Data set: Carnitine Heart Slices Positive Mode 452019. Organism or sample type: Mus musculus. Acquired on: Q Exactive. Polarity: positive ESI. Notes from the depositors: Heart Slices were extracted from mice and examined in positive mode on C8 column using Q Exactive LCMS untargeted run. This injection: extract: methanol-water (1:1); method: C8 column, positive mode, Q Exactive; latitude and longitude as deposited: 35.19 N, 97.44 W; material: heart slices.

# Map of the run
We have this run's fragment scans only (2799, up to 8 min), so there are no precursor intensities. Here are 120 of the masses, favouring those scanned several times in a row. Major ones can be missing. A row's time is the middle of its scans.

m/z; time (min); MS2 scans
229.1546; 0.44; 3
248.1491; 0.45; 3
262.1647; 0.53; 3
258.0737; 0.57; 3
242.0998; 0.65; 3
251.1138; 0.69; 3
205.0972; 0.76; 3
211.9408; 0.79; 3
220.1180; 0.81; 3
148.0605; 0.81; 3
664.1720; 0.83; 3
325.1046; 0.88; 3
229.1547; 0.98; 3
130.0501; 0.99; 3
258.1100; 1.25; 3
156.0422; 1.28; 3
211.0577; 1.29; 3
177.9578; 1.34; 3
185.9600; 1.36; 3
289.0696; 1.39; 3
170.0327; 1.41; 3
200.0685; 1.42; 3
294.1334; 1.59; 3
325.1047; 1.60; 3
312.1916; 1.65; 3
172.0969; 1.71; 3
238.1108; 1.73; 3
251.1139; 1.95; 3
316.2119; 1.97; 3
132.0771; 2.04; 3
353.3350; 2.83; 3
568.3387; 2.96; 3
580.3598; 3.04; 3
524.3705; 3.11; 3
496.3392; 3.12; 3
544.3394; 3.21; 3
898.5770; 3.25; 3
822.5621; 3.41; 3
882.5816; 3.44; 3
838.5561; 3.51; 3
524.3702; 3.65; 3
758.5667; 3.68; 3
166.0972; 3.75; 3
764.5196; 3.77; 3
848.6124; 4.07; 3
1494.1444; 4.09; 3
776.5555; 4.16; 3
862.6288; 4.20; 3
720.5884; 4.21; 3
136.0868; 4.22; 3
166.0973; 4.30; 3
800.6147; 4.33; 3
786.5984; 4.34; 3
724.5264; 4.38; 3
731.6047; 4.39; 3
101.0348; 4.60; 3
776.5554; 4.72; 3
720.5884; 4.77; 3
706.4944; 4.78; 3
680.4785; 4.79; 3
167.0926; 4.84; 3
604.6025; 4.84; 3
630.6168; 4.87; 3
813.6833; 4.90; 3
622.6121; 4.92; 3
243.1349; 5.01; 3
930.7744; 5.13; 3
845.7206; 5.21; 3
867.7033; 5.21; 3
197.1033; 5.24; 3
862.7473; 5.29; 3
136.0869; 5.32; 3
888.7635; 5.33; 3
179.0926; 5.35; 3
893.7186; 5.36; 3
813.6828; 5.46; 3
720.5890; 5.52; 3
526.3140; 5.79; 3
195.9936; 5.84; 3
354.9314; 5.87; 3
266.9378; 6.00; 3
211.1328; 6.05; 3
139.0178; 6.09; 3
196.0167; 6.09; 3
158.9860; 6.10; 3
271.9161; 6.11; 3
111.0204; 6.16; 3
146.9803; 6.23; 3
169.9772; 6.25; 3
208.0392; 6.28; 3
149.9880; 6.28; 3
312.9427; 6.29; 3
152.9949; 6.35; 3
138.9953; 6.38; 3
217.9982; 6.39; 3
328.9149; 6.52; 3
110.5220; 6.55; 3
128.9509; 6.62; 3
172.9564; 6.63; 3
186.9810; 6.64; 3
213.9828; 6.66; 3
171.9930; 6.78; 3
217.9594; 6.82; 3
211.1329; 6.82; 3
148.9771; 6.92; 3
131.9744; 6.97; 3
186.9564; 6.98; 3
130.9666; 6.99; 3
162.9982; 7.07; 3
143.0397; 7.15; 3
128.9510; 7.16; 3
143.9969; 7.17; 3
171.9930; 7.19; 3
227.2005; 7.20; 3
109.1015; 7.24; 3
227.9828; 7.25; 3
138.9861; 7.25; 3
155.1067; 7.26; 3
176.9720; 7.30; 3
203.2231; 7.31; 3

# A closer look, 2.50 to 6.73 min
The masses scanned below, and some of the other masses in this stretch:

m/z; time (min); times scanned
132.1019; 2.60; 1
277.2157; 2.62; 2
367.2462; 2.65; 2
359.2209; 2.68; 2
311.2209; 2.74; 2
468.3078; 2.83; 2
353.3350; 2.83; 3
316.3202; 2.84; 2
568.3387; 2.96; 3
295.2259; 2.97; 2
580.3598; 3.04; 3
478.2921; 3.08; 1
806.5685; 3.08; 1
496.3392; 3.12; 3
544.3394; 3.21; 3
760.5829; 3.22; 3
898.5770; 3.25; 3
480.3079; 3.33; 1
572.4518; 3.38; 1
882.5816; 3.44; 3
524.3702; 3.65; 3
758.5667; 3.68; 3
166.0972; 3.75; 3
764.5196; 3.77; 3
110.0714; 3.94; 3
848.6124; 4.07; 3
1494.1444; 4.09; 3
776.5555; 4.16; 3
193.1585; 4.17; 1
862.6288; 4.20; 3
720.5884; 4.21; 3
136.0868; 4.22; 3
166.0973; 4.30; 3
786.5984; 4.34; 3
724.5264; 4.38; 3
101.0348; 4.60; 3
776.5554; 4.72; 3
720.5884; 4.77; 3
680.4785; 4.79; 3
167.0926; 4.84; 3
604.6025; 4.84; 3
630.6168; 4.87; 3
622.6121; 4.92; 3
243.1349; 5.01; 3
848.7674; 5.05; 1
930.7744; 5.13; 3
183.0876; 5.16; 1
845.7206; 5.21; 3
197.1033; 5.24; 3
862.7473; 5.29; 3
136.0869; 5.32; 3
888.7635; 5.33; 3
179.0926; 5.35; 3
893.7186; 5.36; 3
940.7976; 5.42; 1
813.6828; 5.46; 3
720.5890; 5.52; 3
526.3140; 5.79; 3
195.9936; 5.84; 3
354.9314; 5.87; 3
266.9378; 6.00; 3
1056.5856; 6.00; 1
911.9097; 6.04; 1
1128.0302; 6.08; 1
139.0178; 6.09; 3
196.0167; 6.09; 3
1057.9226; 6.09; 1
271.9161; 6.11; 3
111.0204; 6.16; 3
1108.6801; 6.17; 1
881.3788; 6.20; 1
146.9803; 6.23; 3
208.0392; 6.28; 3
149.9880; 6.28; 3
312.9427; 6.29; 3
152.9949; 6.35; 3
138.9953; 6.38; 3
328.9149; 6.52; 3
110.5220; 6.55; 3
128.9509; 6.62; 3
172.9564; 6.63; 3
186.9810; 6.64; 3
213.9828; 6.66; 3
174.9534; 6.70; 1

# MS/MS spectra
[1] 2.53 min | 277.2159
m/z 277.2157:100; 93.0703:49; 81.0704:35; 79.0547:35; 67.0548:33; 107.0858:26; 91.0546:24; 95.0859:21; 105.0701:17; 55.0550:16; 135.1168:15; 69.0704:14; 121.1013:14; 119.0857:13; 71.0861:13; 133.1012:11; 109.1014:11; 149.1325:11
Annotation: Composition C18H29O2+; not identified further.
Fragment ions:
277.2157 = C18H29O2+ (precursor)
149.1325 = C11H17+
135.1168 = C10H15+
133.1012 = C10H13+
121.1013 = C9H13+
119.0857 = C9H11+
109.1014 = C8H13+
107.0858 = C8H11+
105.0701 = C8H9+
95.0859 = C7H11+
93.0703 = C7H9+
91.0546 = C7H7+
81.0704 = C6H9+
79.0547 = C6H7+
71.0861 = C5H11+
69.0704 = C5H9+
67.0548 = C5H7+
55.0550 = C4H7+

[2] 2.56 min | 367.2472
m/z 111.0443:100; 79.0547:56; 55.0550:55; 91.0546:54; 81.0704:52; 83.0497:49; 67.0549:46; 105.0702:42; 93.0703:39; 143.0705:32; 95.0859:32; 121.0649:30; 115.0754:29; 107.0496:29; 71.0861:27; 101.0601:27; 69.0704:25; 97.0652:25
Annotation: Composition C21H35O5+; not identified further.
Fragment ions:
143.0705 = C7H11O3+
121.0649 = C8H9O+
115.0754 = C6H11O2+
111.0443 = C6H7O2+
107.0496 = C7H7O+
105.0702 = C8H9+
101.0601 = C5H9O2+
97.0652 = C6H9O+
95.0859 = C7H11+
93.0703 = C7H9+
91.0546 = C7H7+
83.0497 = C5H7O+
81.0704 = C6H9+
79.0547 = C6H7+
71.0861 = C5H11+
69.0704 = C5H9+
67.0549 = C5H7+
55.0550 = C4H7+

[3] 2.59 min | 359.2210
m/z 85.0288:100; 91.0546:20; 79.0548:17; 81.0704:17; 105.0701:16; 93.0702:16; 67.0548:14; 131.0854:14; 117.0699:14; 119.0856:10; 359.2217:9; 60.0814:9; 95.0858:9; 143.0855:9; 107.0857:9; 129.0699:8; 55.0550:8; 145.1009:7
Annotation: Composition C22H31O4+; not identified further.
Fragment ions:
359.2217 = C22H31O4+ (precursor)
145.1009 = C11H13+
143.0855 = C11H11+
131.0854 = C10H11+
129.0699 = C10H9+
119.0856 = C9H11+
117.0699 = C9H9+
107.0857 = C8H11+
105.0701 = C8H9+
95.0858 = C7H11+
93.0702 = C7H9+
91.0546 = C7H7+
85.0288 = C4H5O2+
81.0704 = C6H9+
79.0548 = C6H7+
67.0548 = C5H7+
55.0550 = C4H7+

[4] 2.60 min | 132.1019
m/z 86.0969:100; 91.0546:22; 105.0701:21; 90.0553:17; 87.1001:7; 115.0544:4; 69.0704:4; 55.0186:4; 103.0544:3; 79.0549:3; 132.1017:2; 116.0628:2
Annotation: C6H14NO2+; most likely C6H13NO2 as [M+H]+. No structure assigned.
Fragment ions:
132.1017 = C6H14NO2+ (precursor)
90.0553 = C3H8NO2+ loss of C3H6
86.0969 = C5H12N+ loss of CH2O2
Structure candidates for C6H13NO2 [M+H]+, most likely first:
Leucine, CC(C)CC(N)C(=O)O 0.15
Isoleucine, CCC(C)C(N)C(=O)O 0.04
Norleucine, CCCCC(N)C(=O)O 0.04
other 0.77

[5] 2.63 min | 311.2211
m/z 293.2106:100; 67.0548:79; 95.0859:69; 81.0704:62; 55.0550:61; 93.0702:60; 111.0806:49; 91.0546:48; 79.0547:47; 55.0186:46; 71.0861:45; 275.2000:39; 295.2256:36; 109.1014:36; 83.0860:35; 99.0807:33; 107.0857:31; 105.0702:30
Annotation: The ion is best explained as C18H31O4+.
Fragment ions:
293.2106 = C18H29O3+ loss of H2O
275.2000 = C18H27O2+ loss of 2 H2O
111.0806 = C7H11O+
109.1014 = C8H13+
107.0857 = C8H11+
105.0702 = C8H9+
99.0807 = C6H11O+
95.0859 = C7H11+
93.0702 = C7H9+
91.0546 = C7H7+
83.0860 = C6H11+
81.0704 = C6H9+
79.0547 = C6H7+
71.0861 = C5H11+
67.0548 = C5H7+
55.0550 = C4H7+
55.0186 = C3H3O+

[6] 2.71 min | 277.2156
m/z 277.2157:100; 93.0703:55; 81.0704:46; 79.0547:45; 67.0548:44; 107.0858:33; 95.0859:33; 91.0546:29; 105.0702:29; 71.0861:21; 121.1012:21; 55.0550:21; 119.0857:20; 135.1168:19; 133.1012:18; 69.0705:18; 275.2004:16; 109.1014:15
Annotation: Composition C18H29O2+; not identified further.
Fragment ions:
277.2157 = C18H29O2+ (precursor)
135.1168 = C10H15+
133.1012 = C10H13+
121.1012 = C9H13+
119.0857 = C9H11+
109.1014 = C8H13+
107.0858 = C8H11+
105.0702 = C8H9+
95.0859 = C7H11+
93.0703 = C7H9+
91.0546 = C7H7+
81.0704 = C6H9+
79.0547 = C6H7+
71.0861 = C5H11+
69.0705 = C5H9+
67.0548 = C5H7+
55.0550 = C4H7+

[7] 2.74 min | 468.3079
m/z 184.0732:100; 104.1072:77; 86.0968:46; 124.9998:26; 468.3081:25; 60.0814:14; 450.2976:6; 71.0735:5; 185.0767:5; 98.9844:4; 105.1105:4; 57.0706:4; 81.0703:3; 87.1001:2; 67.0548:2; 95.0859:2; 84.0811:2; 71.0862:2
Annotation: [M+H]+ of LPC 14:0, C22H46NO7P (rule-based lipid annotation).
Fragment ions:
468.3081 = C22H47NO7P+ (precursor)
450.2976 = C22H45NO6P+ loss of H2O
124.9998 = C2H6O4P+
104.1072 = C5H14NO+
86.0968 = C5H12N+
60.0814 = C3H10N+

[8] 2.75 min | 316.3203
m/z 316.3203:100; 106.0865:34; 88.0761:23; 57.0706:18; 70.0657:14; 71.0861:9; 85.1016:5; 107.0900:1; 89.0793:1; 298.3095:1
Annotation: Composition C19H42NO2+; not identified further.
Fragment ions:
316.3203 = C19H42NO2+ (precursor)
85.1016 = C6H13+
71.0861 = C5H11+
57.0706 = C4H9+

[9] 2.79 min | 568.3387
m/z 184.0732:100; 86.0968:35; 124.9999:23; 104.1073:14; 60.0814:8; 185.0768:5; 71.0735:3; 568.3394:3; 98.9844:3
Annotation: lysophosphatidylcholine; LPC 22:6; C30H50NO7P; [M+H]+. The chain is known only by its carbons and double bonds.
Fragment ions:
568.3394 = C30H51NO7P+ (precursor)
124.9999 = C2H6O4P+
104.1073 = C5H14NO+
86.0968 = C5H12N+
60.0814 = C3H10N+

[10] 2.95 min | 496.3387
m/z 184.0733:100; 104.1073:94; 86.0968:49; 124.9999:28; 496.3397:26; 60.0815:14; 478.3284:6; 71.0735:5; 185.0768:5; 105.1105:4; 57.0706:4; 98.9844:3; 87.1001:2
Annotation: Lipid: LPC 16:0 (C24H50NO7P, [M+H]+).
Fragment ions:
496.3397 = C24H51NO7P+ (precursor)
478.3284 = C24H49NO6P+ loss of H2O
124.9999 = C2H6O4P+
104.1073 = C5H14NO+
86.0968 = C5H12N+
60.0815 = C3H10N+

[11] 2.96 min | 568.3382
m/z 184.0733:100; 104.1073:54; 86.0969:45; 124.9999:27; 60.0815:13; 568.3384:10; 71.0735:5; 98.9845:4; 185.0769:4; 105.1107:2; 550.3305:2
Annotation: Fragments are those of a lysophosphatidylcholine. Mass fits LPC 22:6, C30H50NO7P, as [M+H]+.
Fragment ions:
568.3384 = C30H51NO7P+ (precursor)
124.9999 = C2H6O4P+
104.1073 = C5H14NO+
98.9845 = H4O4P+
86.0969 = C5H12N+
60.0815 = C3H10N+

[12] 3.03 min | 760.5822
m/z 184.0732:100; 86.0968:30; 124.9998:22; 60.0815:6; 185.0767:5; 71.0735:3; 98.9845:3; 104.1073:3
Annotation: Fragments are those of a phosphatidylcholine. Mass fits PC 34:1, C42H82NO8P, as [M+H]+.
Fragment ions:
124.9998 = C2H6O4P+
86.0968 = C5H12N+
60.0815 = C3H10N+

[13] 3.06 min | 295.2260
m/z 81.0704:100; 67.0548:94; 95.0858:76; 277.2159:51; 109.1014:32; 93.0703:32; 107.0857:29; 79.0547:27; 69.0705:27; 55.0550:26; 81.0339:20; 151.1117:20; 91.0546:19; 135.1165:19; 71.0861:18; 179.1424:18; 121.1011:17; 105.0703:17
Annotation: Composition C18H31O3+; not identified further.
Fragment ions:
277.2159 = C18H29O2+ loss of H2O
151.1117 = C10H15O+
135.1165 = C10H15+
121.1011 = C9H13+
109.1014 = C8H13+
107.0857 = C8H11+
105.0703 = C8H9+
95.0858 = C7H11+
93.0703 = C7H9+
91.0546 = C7H7+
81.0704 = C6H9+
81.0339 = C5H5O+
79.0547 = C6H7+
71.0861 = C5H11+
69.0705 = C5H9+
67.0548 = C5H7+
55.0550 = C4H7+

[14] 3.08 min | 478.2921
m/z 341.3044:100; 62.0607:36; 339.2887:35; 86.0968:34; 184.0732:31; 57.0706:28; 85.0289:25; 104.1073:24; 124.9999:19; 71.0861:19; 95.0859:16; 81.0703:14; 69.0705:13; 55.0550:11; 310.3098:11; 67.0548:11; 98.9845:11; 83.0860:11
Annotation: LPC 15:2, C23H44NO7P, [M+H]+; lysophosphatidylcholine by its class-specific fragments.
Fragment ions:
341.3044 = C21H41O3+
339.2887 = C21H39O3+
310.3098 = C20H40NO+
124.9999 = C2H6O4P+
104.1073 = C5H14NO+
98.9845 = H4O4P+
95.0859 = C7H11+
86.0968 = C5H12N+
85.0289 = C4H5O2+
83.0860 = C6H11+
81.0703 = C6H9+
71.0861 = C5H11+
69.0705 = C5H9+
67.0548 = C5H7+
62.0607 = C2H8NO+
57.0706 = C4H9+
55.0550 = C4H7+

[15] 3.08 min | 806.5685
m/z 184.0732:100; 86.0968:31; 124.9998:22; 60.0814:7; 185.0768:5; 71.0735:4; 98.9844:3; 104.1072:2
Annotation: Level 3: PC 38:6 | C46H80NO8P | [M+H]+.
Fragment ions:
124.9998 = C2H6O4P+
86.0968 = C5H12N+
60.0814 = C3H10N+

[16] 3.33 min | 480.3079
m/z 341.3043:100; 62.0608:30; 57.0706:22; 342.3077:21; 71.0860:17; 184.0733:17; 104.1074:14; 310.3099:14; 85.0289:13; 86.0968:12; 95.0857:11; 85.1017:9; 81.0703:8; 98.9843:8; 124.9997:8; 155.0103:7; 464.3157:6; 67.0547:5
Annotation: Tentatively the lipid LPE 18:1 (C23H46NO7P, [M+H]+).
Fragment ions:
341.3043 = C21H41O3+
310.3099 = C20H40NO+
155.0103 = C3H8O5P+
124.9997 = C2H6O4P+
104.1074 = C5H14NO+
98.9843 = H4O4P+
95.0857 = C7H11+
86.0968 = C5H12N+
85.1017 = C6H13+
85.0289 = C4H5O2+
81.0703 = C6H9+
71.0860 = C5H11+
67.0547 = C5H7+
62.0608 = C2H8NO+
57.0706 = C4H9+

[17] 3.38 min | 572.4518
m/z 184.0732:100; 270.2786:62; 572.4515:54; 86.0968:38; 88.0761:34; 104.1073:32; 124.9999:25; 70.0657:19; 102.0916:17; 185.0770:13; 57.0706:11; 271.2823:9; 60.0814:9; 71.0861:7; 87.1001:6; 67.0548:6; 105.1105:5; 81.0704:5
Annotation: Low-mass fragments fit 104.1073 C5H14NO+, 102.0916 C5H12NO+, 88.0761 C4H10NO+, 86.0968 C5H12N+, 71.0861 C5H11+, 70.0657 C4H8N+, 67.0548 C5H7+, 60.0814 C3H10N+, 57.0706 C4H9+. Often a marker: 104.1073 (choline), 70.0657 (proline immonium); isomers are possible.

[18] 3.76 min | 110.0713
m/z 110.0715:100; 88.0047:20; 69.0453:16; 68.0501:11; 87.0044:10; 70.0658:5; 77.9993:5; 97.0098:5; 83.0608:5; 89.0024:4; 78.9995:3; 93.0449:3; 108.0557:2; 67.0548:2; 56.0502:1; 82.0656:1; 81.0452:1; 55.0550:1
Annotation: Composition C5H8N3+; not identified further.

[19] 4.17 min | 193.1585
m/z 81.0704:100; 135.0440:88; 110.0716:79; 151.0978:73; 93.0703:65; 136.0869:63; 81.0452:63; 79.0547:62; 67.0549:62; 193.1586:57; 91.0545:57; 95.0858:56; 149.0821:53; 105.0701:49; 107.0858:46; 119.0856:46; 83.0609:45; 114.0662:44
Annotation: Composition C13H21O+; not identified further. This scan alone may not settle the call.

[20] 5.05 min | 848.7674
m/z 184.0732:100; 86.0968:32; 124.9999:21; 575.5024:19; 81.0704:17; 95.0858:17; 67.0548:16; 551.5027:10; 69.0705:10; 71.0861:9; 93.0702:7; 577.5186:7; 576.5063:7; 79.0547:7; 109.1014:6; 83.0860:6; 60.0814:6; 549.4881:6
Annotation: Low-mass fragments fit 109.1014 C8H13+, 95.0858 C7H11+, 93.0702 C7H9+, 86.0968 C5H12N+, 83.0860 C6H11+, 81.0704 C6H9+, 79.0547 C6H7+, 71.0861 C5H11+, 69.0705 C5H9+, 67.0548 C5H7+, 60.0814 C3H10N+.

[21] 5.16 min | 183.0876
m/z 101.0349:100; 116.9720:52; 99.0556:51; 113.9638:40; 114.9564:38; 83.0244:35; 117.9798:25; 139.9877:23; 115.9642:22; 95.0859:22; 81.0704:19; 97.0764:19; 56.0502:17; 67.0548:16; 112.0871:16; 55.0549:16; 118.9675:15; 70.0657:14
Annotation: Ion formula probably C7H11N4O2+. The call may need more than this one scan.
Fragment ions:
112.0871 = C5H10N3+ loss of C2HNO2
101.0349 = C3H5N2O2+ loss of C4H6N2
99.0556 = C4H7N2O+ loss of C3H4N2O
97.0764 = C5H9N2+ loss of C2H2N2O2
83.0244 = C3H3N2O+
70.0657 = C4H8N+
67.0548 = C5H7+
56.0502 = C3H6N+
55.0549 = C4H7+

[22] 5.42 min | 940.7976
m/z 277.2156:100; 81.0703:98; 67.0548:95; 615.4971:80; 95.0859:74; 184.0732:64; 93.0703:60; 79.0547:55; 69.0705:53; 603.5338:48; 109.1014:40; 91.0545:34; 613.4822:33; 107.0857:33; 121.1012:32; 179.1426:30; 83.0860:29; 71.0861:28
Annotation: Low-mass fragments fit 121.1012 C9H13+, 109.1014 C8H13+, 107.0857 C8H11+, 95.0859 C7H11+, 93.0703 C7H9+, 91.0545 C7H7+, 83.0860 C6H11+, 81.0703 C6H9+, 79.0547 C6H7+, 71.0861 C5H11+, 69.0705 C5H9+, 67.0548 C5H7+. Often a marker: 91.0545 (benzyl or tropylium); isomers are possible.

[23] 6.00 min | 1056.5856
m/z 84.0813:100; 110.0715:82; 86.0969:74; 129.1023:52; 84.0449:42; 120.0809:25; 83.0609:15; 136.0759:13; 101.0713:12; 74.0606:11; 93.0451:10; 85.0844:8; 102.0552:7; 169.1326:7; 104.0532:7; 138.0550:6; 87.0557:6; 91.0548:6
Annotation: Low-mass fragments fit 120.0809 C8H10N+, 110.0715 C5H8N3+, 102.0552 C4H8NO2+, 101.0713 C4H9N2O+, 93.0451 C5H5N2+, 91.0548 C7H7+, 87.0557 C3H7N2O+, 86.0969 C5H12N+, 84.0813 C5H10N+, 84.0449 C4H6NO+, 83.0609 C4H7N2+, 74.0606 C3H8NO+. Often a marker: 120.0809 (phenylalanine immonium), 110.0715 (histidine immonium), 84.0813 (lysine or pipecolate immonium); isomers are possible.

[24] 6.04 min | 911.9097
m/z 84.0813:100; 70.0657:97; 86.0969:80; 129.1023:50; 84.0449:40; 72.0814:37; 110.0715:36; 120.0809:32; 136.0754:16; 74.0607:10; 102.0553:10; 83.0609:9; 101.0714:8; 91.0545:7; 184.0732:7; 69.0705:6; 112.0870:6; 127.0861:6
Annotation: Low-mass fragments fit 120.0809 C8H10N+, 112.0870 C5H10N3+, 110.0715 C5H8N3+, 102.0553 C4H8NO2+, 101.0714 C4H9N2O+, 91.0545 C7H7+, 86.0969 C5H12N+, 84.0813 C5H10N+, 84.0449 C4H6NO+, 83.0609 C4H7N2+, 74.0607 C3H8NO+, 72.0814 C4H10N+, 70.0657 C4H8N+, 69.0705 C5H9+. Often a marker: 120.0809 (phenylalanine immonium), 110.0715 (histidine immonium), 84.0813 (lysine or pipecolate immonium); isomers are possible.

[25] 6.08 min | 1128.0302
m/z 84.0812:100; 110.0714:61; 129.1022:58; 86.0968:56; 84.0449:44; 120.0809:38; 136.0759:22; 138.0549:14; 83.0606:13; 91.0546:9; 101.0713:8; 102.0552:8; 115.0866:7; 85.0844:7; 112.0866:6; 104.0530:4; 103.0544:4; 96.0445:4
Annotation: Low-mass fragments fit 136.0759 C8H10NO+, 120.0809 C8H10N+, 115.0866 C5H11N2O+, 112.0866 C5H10N3+, 110.0714 C5H8N3+, 102.0552 C4H8NO2+, 101.0713 C4H9N2O+, 91.0546 C7H7+, 86.0968 C5H12N+, 84.0812 C5H10N+, 84.0449 C4H6NO+, 83.0606 C4H7N2+. Often a marker: 136.0759 (tyrosine immonium), 120.0809 (phenylalanine immonium), 110.0714 (histidine immonium); isomers are possible.

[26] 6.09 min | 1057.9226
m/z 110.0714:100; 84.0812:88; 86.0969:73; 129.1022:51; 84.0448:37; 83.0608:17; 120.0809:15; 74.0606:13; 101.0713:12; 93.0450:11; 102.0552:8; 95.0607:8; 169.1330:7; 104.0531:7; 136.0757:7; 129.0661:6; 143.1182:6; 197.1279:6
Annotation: Low-mass fragments fit 143.1182 C7H15N2O+, 129.0661 C5H9N2O2+, 120.0809 C8H10N+, 110.0714 C5H8N3+, 102.0552 C4H8NO2+, 101.0713 C4H9N2O+, 95.0607 C5H7N2+, 93.0450 C5H5N2+, 86.0969 C5H12N+, 84.0812 C5H10N+, 84.0448 C4H6NO+, 83.0608 C4H7N2+, 74.0606 C3H8NO+. Often a marker: 120.0809 (phenylalanine immonium), 110.0714 (histidine immonium), 86.0969 (leucine or isoleucine immonium); isomers are possible.

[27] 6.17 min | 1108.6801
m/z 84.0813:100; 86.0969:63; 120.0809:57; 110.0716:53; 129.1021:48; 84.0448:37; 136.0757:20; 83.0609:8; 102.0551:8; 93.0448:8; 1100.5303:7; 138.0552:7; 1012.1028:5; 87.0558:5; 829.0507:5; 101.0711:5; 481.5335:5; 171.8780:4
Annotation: Low-mass fragments fit 138.0552 C7H8NO2+, 120.0809 C8H10N+, 110.0716 C5H8N3+, 102.0551 C4H8NO2+, 93.0448 C5H5N2+, 87.0558 C3H7N2O+, 86.0969 C5H12N+, 84.0813 C5H10N+, 84.0448 C4H6NO+, 83.0609 C4H7N2+. Often a marker: 120.0809 (phenylalanine immonium), 110.0716 (histidine immonium), 86.0969 (leucine or isoleucine immonium); isomers are possible.

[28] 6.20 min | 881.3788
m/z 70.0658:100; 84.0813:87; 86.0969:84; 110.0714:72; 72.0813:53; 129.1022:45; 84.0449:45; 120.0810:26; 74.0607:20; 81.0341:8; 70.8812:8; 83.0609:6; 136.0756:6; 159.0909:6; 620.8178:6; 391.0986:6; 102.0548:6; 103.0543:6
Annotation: Low-mass fragments fit 120.0810 C8H10N+, 110.0714 C5H8N3+, 103.0543 C8H7+, 102.0548 C4H8NO2+, 86.0969 C5H12N+, 84.0813 C5H10N+, 84.0449 C4H6NO+, 83.0609 C4H7N2+, 81.0341 C5H5O+, 74.0607 C3H8NO+, 72.0813 C4H10N+, 70.0658 C4H8N+. Often a marker: 120.0810 (phenylalanine immonium), 110.0714 (histidine immonium), 86.0969 (leucine or isoleucine immonium); isomers are possible.

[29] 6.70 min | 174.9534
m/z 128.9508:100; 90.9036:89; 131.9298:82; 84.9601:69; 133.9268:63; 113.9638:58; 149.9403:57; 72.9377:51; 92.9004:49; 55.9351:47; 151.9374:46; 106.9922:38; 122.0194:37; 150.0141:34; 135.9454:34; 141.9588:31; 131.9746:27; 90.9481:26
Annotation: Likely inorganic or metal-containing ion.

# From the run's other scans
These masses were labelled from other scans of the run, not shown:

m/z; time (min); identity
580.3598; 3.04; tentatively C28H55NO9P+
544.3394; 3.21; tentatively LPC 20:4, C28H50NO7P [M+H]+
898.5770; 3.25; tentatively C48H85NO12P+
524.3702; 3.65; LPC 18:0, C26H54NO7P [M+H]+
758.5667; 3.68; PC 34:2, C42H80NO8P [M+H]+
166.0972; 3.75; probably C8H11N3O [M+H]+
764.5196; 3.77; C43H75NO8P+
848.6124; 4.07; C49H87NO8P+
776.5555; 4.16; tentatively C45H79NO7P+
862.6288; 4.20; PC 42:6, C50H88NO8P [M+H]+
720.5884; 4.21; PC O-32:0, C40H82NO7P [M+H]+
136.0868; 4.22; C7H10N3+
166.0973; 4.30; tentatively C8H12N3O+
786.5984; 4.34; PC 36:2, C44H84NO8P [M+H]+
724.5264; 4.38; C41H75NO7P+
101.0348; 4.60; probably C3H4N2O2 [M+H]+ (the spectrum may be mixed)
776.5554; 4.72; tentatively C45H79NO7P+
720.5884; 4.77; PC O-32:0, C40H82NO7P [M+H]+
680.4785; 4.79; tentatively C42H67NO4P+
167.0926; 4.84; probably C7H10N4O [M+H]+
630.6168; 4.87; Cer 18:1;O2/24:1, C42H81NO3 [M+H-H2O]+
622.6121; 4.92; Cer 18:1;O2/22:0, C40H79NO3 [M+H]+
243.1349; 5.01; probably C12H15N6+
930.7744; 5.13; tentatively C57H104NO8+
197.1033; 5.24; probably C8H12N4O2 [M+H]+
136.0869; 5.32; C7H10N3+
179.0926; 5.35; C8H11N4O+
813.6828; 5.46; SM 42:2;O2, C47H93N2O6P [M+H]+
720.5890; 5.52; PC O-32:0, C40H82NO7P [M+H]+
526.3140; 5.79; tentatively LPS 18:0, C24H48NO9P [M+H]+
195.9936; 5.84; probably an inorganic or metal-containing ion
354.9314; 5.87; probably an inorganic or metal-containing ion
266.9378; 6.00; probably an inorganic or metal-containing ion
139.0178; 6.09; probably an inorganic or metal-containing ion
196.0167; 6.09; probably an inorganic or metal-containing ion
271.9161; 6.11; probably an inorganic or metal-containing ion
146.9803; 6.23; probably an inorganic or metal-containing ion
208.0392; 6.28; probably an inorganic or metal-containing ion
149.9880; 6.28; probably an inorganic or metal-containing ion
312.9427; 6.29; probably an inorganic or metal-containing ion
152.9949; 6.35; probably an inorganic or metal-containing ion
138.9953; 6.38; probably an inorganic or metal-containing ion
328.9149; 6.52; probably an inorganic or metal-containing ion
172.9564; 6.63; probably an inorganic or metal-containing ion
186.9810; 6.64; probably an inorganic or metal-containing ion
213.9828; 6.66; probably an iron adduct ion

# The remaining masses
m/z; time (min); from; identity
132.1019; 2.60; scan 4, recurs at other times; probably C6H13NO2 [M+H]+ (perhaps background, or a peak's tail)
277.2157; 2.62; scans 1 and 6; C18H29O2+
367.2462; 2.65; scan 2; C21H35O5+
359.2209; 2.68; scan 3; C22H31O4+
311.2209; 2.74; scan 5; C18H31O4+
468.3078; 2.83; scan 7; LPC 14:0, C22H46NO7P [M+H]+
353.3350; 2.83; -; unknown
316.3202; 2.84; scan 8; C19H42NO2+
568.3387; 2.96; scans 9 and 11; LPC 22:6, C30H50NO7P [M+H]+
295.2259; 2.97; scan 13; C18H31O3+
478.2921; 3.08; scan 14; LPC 15:2, C23H44NO7P [M+H]+
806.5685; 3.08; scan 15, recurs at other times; PC 38:6, C46H80NO8P [M+H]+ (perhaps background, or a peak's tail)
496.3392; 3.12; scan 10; LPC 16:0, C24H50NO7P [M+H]+
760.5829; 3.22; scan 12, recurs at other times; PC 34:1, C42H82NO8P [M+H]+ (perhaps background, or a peak's tail)
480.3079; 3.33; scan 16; tentatively LPE 18:1, C23H46NO7P [M+H]+
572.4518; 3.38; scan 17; unknown
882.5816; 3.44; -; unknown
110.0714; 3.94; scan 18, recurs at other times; probably C5H8N3+ (perhaps background, or a peak's tail)
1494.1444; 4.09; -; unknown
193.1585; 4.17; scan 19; probably C13H21O+
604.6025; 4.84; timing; probably [M+H-H2O]+ of the molecule that gives 622.6121 (Cer 18:1;O2/22:0)
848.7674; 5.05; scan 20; unknown
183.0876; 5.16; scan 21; tentatively C7H11N4O2+
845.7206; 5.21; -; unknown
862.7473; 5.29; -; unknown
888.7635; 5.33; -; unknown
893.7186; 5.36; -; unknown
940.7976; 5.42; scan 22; unknown
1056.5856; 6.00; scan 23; unknown
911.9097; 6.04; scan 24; unknown
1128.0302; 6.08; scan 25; unknown
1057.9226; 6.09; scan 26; unknown
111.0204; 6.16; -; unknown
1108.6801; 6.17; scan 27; unknown
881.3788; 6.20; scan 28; unknown
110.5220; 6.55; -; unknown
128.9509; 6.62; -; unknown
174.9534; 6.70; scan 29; probably an inorganic or metal-containing ion

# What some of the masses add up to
- At 4.92 min, 2 masses probably come from one molecule, Cer 18:1;O2/22:0 (C40H79NO3): 622.6121 [M+H]+ and 604.6025 [M+H-H2O]+.